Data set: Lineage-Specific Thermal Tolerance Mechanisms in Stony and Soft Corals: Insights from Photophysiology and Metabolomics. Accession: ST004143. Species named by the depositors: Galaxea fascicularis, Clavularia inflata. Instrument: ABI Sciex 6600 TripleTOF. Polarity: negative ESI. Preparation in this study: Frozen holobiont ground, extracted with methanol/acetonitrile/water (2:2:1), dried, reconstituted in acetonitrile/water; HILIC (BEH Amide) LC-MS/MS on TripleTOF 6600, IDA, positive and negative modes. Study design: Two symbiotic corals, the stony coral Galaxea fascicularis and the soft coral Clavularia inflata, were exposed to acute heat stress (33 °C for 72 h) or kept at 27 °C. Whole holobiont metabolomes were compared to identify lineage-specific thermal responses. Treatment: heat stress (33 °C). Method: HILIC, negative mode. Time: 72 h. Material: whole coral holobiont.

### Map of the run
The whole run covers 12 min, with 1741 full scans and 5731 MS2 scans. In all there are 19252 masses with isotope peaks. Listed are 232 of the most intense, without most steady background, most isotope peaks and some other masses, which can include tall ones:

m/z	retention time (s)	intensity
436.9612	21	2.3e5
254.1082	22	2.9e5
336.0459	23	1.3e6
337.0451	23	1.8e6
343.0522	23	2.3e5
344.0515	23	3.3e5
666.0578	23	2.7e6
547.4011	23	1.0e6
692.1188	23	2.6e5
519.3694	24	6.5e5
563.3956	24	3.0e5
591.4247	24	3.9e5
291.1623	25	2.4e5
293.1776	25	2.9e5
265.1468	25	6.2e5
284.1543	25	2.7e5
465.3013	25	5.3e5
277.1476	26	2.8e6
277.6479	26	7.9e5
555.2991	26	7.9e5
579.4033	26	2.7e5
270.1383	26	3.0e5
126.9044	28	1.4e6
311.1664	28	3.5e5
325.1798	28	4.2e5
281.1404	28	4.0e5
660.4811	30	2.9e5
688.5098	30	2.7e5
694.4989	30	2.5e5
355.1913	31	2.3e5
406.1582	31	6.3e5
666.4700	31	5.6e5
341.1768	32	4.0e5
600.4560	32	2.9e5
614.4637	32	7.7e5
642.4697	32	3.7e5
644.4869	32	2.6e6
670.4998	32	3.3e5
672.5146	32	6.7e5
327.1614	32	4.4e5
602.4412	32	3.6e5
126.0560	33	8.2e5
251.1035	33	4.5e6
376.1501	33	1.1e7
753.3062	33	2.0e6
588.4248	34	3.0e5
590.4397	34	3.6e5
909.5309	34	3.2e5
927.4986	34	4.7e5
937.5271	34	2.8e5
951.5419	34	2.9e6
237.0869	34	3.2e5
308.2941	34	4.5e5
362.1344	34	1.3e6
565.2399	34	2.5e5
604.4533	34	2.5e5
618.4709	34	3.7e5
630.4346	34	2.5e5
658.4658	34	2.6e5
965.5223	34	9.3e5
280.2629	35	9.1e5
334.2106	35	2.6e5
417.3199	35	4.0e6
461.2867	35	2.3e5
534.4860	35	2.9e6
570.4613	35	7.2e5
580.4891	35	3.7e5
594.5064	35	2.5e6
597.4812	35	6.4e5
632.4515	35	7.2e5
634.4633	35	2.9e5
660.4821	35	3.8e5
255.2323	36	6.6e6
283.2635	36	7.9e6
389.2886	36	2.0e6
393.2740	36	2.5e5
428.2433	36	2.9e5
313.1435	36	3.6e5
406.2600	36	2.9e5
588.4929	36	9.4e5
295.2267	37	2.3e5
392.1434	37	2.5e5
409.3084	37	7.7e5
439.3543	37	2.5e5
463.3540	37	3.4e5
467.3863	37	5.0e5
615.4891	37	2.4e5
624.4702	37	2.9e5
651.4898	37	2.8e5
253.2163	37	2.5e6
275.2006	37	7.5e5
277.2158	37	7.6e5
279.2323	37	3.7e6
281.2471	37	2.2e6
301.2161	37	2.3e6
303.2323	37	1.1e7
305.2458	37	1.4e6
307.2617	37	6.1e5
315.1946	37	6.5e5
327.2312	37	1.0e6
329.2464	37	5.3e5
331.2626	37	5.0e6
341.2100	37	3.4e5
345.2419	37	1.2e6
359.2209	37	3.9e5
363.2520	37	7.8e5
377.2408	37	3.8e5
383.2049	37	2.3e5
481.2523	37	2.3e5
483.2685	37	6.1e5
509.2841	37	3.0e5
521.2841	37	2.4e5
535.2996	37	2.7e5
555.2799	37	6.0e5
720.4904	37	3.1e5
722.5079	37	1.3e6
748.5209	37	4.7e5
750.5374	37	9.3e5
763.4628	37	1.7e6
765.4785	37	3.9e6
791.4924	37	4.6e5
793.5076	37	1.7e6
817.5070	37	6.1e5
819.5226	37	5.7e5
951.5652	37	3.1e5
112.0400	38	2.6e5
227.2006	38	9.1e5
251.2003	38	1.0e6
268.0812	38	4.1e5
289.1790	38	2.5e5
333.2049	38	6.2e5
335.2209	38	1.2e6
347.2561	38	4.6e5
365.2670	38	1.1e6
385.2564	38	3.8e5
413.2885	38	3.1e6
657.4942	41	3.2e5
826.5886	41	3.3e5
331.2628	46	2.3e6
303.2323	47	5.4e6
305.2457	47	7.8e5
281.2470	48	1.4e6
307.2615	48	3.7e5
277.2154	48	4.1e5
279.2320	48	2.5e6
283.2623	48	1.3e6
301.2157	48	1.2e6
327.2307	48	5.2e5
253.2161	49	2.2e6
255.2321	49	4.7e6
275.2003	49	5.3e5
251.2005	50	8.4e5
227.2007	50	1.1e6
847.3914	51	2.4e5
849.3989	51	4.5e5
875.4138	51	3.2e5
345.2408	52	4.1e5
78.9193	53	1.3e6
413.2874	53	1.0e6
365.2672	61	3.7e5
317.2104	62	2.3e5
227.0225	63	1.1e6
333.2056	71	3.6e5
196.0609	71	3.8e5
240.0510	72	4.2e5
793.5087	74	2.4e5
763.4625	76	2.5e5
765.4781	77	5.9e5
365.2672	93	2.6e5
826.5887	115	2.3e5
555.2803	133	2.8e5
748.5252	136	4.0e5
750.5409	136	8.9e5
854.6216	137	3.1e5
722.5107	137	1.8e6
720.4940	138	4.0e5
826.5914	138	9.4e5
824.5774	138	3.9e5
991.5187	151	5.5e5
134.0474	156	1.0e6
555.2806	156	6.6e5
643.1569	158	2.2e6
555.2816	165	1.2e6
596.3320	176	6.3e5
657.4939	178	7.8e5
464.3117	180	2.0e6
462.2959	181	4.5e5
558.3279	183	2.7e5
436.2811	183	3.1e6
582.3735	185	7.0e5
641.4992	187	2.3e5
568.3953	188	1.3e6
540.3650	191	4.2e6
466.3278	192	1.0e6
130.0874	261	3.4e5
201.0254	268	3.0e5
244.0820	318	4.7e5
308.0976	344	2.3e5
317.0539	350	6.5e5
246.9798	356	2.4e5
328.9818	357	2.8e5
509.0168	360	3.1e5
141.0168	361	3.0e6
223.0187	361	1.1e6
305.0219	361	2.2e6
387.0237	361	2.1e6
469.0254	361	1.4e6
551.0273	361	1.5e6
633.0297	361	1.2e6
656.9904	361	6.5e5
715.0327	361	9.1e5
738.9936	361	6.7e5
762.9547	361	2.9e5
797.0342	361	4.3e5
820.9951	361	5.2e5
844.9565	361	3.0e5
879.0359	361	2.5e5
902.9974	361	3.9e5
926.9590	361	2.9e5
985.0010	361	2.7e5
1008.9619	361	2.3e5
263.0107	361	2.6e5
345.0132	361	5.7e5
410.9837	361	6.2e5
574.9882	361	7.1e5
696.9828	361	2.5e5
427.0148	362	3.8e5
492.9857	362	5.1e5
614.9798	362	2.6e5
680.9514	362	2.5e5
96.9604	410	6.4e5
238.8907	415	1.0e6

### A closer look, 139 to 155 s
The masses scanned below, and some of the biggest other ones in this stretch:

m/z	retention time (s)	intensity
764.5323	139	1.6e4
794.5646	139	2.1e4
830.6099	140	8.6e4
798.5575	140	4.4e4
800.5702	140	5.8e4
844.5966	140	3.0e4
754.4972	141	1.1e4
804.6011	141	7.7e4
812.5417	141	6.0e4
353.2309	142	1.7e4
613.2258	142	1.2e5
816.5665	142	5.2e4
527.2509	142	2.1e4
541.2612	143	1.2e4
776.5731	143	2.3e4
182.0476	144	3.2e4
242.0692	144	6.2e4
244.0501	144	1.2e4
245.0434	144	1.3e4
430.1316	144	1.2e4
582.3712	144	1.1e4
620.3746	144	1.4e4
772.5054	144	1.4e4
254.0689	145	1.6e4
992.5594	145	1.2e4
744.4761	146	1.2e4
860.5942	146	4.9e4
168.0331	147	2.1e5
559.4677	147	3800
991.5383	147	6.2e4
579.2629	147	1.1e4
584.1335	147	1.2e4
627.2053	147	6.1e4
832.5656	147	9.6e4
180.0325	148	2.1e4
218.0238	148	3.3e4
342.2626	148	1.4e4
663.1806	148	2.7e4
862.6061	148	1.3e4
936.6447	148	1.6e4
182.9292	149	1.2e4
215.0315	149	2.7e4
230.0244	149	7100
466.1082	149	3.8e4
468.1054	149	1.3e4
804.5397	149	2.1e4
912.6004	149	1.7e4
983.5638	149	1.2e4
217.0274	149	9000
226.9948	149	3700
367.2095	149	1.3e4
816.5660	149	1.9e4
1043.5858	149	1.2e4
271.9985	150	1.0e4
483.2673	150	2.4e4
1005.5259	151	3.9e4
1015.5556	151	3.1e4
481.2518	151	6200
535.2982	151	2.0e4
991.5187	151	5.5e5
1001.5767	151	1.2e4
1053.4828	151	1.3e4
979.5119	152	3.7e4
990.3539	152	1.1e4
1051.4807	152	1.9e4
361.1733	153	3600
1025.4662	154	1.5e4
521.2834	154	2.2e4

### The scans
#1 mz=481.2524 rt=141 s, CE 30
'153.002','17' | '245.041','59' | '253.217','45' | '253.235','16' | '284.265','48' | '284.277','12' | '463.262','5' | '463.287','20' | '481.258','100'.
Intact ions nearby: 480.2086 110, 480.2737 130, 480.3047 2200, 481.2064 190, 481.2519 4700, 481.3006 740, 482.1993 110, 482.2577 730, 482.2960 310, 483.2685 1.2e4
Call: Ion formula probably C22H42O9P-. Confidence 0.78. Likely class: Glycerophospholipids.
Fragment ions:
  253.217 = C16H29O2-
  481.258 = C22H42O9P- precursor

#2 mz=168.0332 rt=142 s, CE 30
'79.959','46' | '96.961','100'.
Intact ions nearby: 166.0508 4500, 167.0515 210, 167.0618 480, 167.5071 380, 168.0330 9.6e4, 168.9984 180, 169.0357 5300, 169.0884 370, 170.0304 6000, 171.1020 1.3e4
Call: Likely formula C4H11NO4S ([M-H]-, ion C4H10NO4S-). Confidence 1.00. Likely class: Organic sulfuric acids and derivatives.
Chance of each structure for C4H11NO4S [M-H]-:
  [2-(dimethylamino)ethoxy]sulfonic acid, CN(C)CCOS(=O)(=O)O 18%
  2-(ethylamino)ethyl hydrogen sulfate, CCNCCOS(=O)(=O)O 7%
  (2-amino-2-methylpropyl) hydrogen sulfate, CC(C)(N)COS(=O)(=O)O 3%
  none of these 72%
Fragment ions:
  96.961 = HO4S-

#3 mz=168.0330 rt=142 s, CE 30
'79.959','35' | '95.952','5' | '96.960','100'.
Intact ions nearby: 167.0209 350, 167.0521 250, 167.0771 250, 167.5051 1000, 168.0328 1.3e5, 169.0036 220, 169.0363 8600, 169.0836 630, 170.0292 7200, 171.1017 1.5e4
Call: Likely formula C4H11NO4S ([M-H]-, ion C4H10NO4S-). Confidence 1.00. Likely class: Organic sulfuric acids and derivatives.
Chance of each structure for C4H11NO4S [M-H]-:
  [2-(dimethylamino)ethoxy]sulfonic acid, CN(C)CCOS(=O)(=O)O 18%
  2-(ethylamino)ethyl hydrogen sulfate, CCNCCOS(=O)(=O)O 7%
  (2-amino-2-methylpropyl) hydrogen sulfate, CC(C)(N)COS(=O)(=O)O 3%
  none of these 72%
Fragment ions:
  96.960 = HO4S-

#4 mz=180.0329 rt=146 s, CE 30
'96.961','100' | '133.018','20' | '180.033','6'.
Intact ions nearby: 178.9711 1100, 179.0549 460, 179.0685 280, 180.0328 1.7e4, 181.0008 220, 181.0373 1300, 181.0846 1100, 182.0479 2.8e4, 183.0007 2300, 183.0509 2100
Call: Likely formula C5H11NO4S ([M-H]-, ion C5H10NO4S-). Confidence 0.72.
Fragment ions:
  96.961 = HO4S-
  180.033 = C5H10NO4S- precursor

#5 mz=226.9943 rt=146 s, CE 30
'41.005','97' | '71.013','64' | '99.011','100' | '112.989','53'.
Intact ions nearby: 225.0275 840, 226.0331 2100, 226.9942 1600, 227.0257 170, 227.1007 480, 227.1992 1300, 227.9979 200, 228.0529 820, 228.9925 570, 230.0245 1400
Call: Likely formula C6H8O7 ([M+Cl]-, ion C6H8ClO7-). This ion alone may not settle the call. Confidence 0.71. The spectrum may be mixed.
Fragment ions:
  41.005 = C2HO-
  71.013 = C3H3O2-
  112.989 = C4HO4-

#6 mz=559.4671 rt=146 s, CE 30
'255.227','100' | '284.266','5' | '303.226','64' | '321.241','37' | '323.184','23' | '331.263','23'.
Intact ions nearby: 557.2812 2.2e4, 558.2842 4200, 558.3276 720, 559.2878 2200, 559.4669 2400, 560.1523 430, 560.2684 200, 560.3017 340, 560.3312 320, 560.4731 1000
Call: Ion formula C36H63O4-; adduct and structure open. A better scan would help confirm this. The spectrum may be mixed.

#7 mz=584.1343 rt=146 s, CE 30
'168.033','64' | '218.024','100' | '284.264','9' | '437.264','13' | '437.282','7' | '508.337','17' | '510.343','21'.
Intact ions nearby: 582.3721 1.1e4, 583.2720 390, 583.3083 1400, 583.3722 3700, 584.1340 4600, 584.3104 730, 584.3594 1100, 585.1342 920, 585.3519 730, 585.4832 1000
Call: Candidate ion formulas, none certain: C32H26NO8S-, score 0.17. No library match.

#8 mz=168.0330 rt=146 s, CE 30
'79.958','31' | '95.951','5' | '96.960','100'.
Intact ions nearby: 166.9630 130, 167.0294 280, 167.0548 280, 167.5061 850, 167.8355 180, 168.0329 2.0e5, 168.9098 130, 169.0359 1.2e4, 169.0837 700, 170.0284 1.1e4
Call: Likely formula C4H11NO4S ([M-H]-, ion C4H10NO4S-). Confidence 1.00. Likely class: Organic sulfuric acids and derivatives.
Chance of each structure for C4H11NO4S [M-H]-:
  [2-(dimethylamino)ethoxy]sulfonic acid, CN(C)CCOS(=O)(=O)O 18%
  2-(ethylamino)ethyl hydrogen sulfate, CCNCCOS(=O)(=O)O 7%
  (2-amino-2-methylpropyl) hydrogen sulfate, CC(C)(N)COS(=O)(=O)O 3%
  none of these 72%
Fragment ions:
  96.960 = HO4S-

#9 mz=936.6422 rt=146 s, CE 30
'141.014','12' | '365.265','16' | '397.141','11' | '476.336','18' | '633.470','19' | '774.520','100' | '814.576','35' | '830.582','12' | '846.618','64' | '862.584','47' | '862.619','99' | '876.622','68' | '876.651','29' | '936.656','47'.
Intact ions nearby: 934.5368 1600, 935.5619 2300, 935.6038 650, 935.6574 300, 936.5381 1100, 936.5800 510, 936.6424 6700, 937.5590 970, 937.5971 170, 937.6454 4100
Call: Ion formula probably C53H93NO10P-. The selected precursor is its M+2 isotope peak. Confidence 0.54.

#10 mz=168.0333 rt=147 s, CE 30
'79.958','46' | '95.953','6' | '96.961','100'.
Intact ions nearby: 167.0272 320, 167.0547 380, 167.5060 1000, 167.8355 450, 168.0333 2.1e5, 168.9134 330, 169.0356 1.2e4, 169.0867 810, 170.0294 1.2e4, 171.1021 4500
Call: Likely formula C4H11NO4S ([M-H]-, ion C4H10NO4S-). Confidence 1.00. Likely class: Organic sulfuric acids and derivatives.
Chance of each structure for C4H11NO4S [M-H]-:
  [2-(dimethylamino)ethoxy]sulfonic acid, CN(C)CCOS(=O)(=O)O 18%
  2-(ethylamino)ethyl hydrogen sulfate, CCNCCOS(=O)(=O)O 7%
  (2-amino-2-methylpropyl) hydrogen sulfate, CC(C)(N)COS(=O)(=O)O 3%
  none of these 72%
Fragment ions:
  96.961 = HO4S-

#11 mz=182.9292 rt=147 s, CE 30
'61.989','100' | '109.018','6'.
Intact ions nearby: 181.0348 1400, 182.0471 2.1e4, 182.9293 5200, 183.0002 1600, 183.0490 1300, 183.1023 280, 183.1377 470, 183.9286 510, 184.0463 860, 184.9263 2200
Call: Likely inorganic or metal-containing ion. A better scan would help confirm this. Confidence 0.78.

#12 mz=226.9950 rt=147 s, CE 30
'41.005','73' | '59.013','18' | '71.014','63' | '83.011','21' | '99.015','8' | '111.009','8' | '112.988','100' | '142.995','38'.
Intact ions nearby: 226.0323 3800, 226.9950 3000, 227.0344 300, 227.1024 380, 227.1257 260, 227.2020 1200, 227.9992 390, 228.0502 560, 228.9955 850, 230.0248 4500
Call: Likely formula C6H8O7 ([M+Cl]-, ion C6H8ClO7-). This ion alone may not settle the call. Confidence 0.89.
Fragment ions:
  59.013 = C2H3O2-
  71.014 = C3H3O2-
  111.009 = C5H3O3-
  112.988 = C4HO4-

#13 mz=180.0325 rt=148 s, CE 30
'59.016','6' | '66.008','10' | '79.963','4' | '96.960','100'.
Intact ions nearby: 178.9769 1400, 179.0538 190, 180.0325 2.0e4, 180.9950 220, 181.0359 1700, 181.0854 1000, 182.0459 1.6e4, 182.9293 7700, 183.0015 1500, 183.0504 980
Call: Ion formula probably C5H10NO4S-. A better scan would help confirm this. Confidence 0.70.
Fragment ions:
  96.960 = HO4S-

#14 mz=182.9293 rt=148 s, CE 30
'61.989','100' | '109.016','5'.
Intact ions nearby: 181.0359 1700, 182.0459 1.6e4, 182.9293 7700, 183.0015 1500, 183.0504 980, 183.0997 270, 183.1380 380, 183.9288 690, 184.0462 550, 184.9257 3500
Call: Likely inorganic or metal-containing ion. A better scan would help confirm this. Confidence 0.78.

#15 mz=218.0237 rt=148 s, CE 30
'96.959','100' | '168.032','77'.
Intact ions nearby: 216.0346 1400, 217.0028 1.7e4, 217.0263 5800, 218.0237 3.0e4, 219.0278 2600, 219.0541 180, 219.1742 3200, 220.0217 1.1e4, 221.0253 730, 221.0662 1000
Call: Likely formula C5H13NO4S ([M+Cl]-, ion C5H13ClNO4S-). This ion alone may not settle the call. Confidence 0.76.
Fragment ions:
  96.959 = HO4S-
  168.032 = C4H10NO4S-

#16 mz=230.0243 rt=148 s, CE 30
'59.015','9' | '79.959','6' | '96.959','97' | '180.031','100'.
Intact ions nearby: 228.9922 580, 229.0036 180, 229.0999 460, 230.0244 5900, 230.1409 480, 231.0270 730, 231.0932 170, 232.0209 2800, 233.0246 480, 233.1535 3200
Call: Ion formula probably C6H13ClNO4S-. This ion alone may not settle the call. Some main peaks are unassigned, so the spectrum may be mixed.

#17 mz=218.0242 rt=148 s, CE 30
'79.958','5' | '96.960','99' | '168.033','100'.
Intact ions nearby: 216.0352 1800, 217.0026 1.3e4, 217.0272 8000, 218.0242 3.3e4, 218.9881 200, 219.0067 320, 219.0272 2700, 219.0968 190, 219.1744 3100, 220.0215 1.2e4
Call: Likely formula C5H13NO4S ([M+Cl]-, ion C5H13ClNO4S-). This ion alone may not settle the call. Confidence 0.85.
Fragment ions:
  96.960 = HO4S-
  168.033 = C4H10NO4S-

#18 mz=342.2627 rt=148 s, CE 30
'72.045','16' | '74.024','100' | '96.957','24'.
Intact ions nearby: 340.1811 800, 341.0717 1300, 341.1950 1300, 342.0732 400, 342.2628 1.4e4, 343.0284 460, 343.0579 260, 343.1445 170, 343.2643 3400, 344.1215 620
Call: Ion formula probably C19H36NO4-. Confidence 0.77.
Chance of each structure for C19H37NO4 [M-H]-:
  2-(17-hydroxyheptadecanoylamino)acetic acid, O=C(O)CNC(=O)CCCCCCCCCCCCCCCCO 28%
  none of these 72%
Fragment ions:
  72.045 = C3H6NO-
  74.024 = C2H4NO2-

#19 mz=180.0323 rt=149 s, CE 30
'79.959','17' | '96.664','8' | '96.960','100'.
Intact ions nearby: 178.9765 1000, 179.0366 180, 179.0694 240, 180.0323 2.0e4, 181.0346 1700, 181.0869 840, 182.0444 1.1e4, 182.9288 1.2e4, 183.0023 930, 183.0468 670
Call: Ion formula probably C5H10NO4S-. A better scan would help confirm this. Confidence 0.70.
Fragment ions:
  96.960 = HO4S-

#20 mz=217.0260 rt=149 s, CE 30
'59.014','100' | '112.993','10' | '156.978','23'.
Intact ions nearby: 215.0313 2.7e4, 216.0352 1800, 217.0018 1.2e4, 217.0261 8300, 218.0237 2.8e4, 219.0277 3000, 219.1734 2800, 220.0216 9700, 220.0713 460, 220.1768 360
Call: Ion formula probably C7H9N2O4S-. Confidence 0.80. The spectrum may be mixed.
Fragment ions:
  59.014 = C2H3O2-

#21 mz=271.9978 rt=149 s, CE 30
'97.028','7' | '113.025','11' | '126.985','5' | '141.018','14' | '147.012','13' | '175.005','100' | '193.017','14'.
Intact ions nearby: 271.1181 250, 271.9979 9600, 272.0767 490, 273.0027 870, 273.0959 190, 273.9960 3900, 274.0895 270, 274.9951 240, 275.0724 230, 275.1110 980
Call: By mass alone: 113.025 C5H5O3-. Candidate ion formulas, none certain: C7H11ClNO6S-, score 0.21. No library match.

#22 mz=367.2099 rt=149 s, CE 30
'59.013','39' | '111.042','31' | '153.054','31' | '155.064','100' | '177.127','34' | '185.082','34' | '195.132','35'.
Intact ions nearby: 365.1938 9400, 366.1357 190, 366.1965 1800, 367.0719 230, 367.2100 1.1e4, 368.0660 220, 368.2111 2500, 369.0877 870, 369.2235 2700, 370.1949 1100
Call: Ion formula probably C20H31O6-. A better scan would help confirm this. Some main peaks are unassigned, so the spectrum may be mixed.

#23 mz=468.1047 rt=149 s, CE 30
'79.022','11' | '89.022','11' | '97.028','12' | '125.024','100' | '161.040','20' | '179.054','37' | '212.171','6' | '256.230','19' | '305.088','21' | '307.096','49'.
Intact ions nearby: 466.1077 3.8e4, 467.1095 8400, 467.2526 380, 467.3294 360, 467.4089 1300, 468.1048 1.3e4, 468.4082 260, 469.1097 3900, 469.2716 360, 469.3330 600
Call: Candidate ion formulas, none certain: C19H22N3O9S-, score 0.12. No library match.

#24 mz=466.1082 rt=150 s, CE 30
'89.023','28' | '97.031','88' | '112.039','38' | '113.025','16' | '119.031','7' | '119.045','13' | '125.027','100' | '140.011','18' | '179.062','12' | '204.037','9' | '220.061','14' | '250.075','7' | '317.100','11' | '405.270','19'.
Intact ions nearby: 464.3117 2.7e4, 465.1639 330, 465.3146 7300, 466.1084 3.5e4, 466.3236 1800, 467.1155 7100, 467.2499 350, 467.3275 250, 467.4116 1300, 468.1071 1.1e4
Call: By mass alone: 113.025 C5H5O3-, 97.031 C5H5O2-, 89.023 C3H5O3-. Formula: undetermined. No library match.

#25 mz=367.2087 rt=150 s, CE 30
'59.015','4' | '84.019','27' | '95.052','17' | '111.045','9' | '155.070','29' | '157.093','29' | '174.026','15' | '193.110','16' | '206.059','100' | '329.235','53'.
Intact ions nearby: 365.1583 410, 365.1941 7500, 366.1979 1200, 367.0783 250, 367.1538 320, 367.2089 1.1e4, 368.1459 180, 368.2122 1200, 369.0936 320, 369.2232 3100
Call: Ion formula probably C20H31O6-. A better scan would help confirm this. Some main peaks are unassigned, so the spectrum may be mixed.

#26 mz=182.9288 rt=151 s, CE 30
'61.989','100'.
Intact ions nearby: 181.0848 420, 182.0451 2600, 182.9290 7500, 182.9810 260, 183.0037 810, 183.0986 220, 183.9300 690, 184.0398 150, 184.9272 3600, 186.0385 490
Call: Likely inorganic or metal-containing ion. A better scan would help confirm this. Confidence 0.78.

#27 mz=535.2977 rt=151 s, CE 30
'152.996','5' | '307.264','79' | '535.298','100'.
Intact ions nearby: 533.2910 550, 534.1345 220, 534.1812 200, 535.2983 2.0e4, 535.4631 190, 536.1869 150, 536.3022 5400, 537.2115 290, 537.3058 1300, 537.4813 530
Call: Tentatively the lipid LPG 20:2 (C26H49O9P, [M-H]-). A better scan would help confirm this. Confidence 0.57.
Fragment ions:
  152.996 = C3H6O5P-
  307.264 = C20H35O2-
  535.298 = C26H48O9P- precursor

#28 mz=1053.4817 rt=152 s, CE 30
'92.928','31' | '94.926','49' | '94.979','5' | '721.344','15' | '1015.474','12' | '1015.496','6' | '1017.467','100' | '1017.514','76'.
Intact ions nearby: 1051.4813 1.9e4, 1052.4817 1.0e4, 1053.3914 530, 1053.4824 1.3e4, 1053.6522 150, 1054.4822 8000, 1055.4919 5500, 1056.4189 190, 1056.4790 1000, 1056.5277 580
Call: Neutral losses: HCl to 1017.514, 2 H2O to 1017.467. Formula: undetermined. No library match.

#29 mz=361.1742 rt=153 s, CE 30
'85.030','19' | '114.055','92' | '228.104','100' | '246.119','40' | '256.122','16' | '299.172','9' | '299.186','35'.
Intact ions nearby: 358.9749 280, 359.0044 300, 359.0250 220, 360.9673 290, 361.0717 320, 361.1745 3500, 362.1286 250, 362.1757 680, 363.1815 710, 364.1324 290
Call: Ion formula probably C19H25N2O5-. A better scan would help confirm this. Confidence 0.72.
Fragment ions:
  85.030 = C4H5O2-
  114.055 = C5H8NO2-
  228.104 = C14H14NO2-

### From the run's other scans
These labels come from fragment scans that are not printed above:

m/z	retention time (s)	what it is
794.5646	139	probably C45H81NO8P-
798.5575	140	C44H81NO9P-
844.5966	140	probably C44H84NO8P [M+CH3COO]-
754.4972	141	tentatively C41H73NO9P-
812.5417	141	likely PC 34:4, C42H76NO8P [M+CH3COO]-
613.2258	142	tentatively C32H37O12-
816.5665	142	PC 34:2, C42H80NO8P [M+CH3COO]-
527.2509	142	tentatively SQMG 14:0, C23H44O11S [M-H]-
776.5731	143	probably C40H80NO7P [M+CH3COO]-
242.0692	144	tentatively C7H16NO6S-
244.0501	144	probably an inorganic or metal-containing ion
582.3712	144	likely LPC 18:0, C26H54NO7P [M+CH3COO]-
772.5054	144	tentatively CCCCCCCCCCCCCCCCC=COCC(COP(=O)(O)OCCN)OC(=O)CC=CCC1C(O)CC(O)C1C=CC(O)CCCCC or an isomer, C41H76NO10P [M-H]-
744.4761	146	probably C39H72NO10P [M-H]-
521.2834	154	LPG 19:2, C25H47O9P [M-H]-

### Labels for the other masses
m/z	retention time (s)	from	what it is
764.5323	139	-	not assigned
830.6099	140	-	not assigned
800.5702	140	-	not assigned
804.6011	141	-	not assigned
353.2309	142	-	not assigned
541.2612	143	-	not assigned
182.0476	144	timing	probably [M-H]- of the molecule that gives 242.0692 (tentatively C5H13NO4S)
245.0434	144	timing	probably [M+NO3]- of the molecule that gives 242.0692 (tentatively C5H13NO4S)
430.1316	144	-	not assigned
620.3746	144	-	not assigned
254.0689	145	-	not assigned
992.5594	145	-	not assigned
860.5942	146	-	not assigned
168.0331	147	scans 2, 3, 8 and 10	probably C4H11NO4S [M-H]-
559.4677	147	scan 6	probably C36H63O4- (the spectrum may be mixed)
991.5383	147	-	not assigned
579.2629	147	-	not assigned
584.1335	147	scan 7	not assigned
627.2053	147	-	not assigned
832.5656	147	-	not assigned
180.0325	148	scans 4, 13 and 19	probably C5H11NO4S [M-H]-
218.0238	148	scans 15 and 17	probably C5H13NO4S [M+Cl]-
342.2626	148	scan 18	tentatively C19H36NO4-
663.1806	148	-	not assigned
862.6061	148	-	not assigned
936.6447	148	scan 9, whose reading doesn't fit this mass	not assigned
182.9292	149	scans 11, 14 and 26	probably an inorganic or metal-containing ion
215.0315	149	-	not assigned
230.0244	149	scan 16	tentatively C6H13ClNO4S- (the spectrum may be mixed)
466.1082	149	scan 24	not assigned
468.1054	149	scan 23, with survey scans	probably an isotope peak of 466.1082
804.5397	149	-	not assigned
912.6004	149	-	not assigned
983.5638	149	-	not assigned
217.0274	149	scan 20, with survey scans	probably an isotope peak of 215.0315, and not the ion that its scan alone suggests
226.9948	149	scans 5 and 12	probably C6H8O7 [M+Cl]- (the spectrum may be mixed)
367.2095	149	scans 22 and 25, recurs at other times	tentatively C20H31O6- (the spectrum may be mixed) (perhaps background, or a peak's tail)
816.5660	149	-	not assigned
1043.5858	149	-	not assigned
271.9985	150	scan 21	not assigned
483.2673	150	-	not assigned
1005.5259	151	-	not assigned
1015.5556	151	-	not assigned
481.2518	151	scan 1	tentatively C22H42O9P-
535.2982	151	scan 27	tentatively LPG 20:2, C26H49O9P [M-H]-
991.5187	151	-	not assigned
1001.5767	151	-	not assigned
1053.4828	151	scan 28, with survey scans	probably an isotope peak of 1051.4807
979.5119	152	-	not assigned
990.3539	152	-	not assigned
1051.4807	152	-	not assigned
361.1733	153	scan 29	tentatively C19H25N2O5-
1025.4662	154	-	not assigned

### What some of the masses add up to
- At 144 s, 3 masses probably come from one molecule, C5H13NO4S: 242.0692 [M+CH3COO]-, 182.0476 [M-H]- and 245.0434 [M+NO3]-.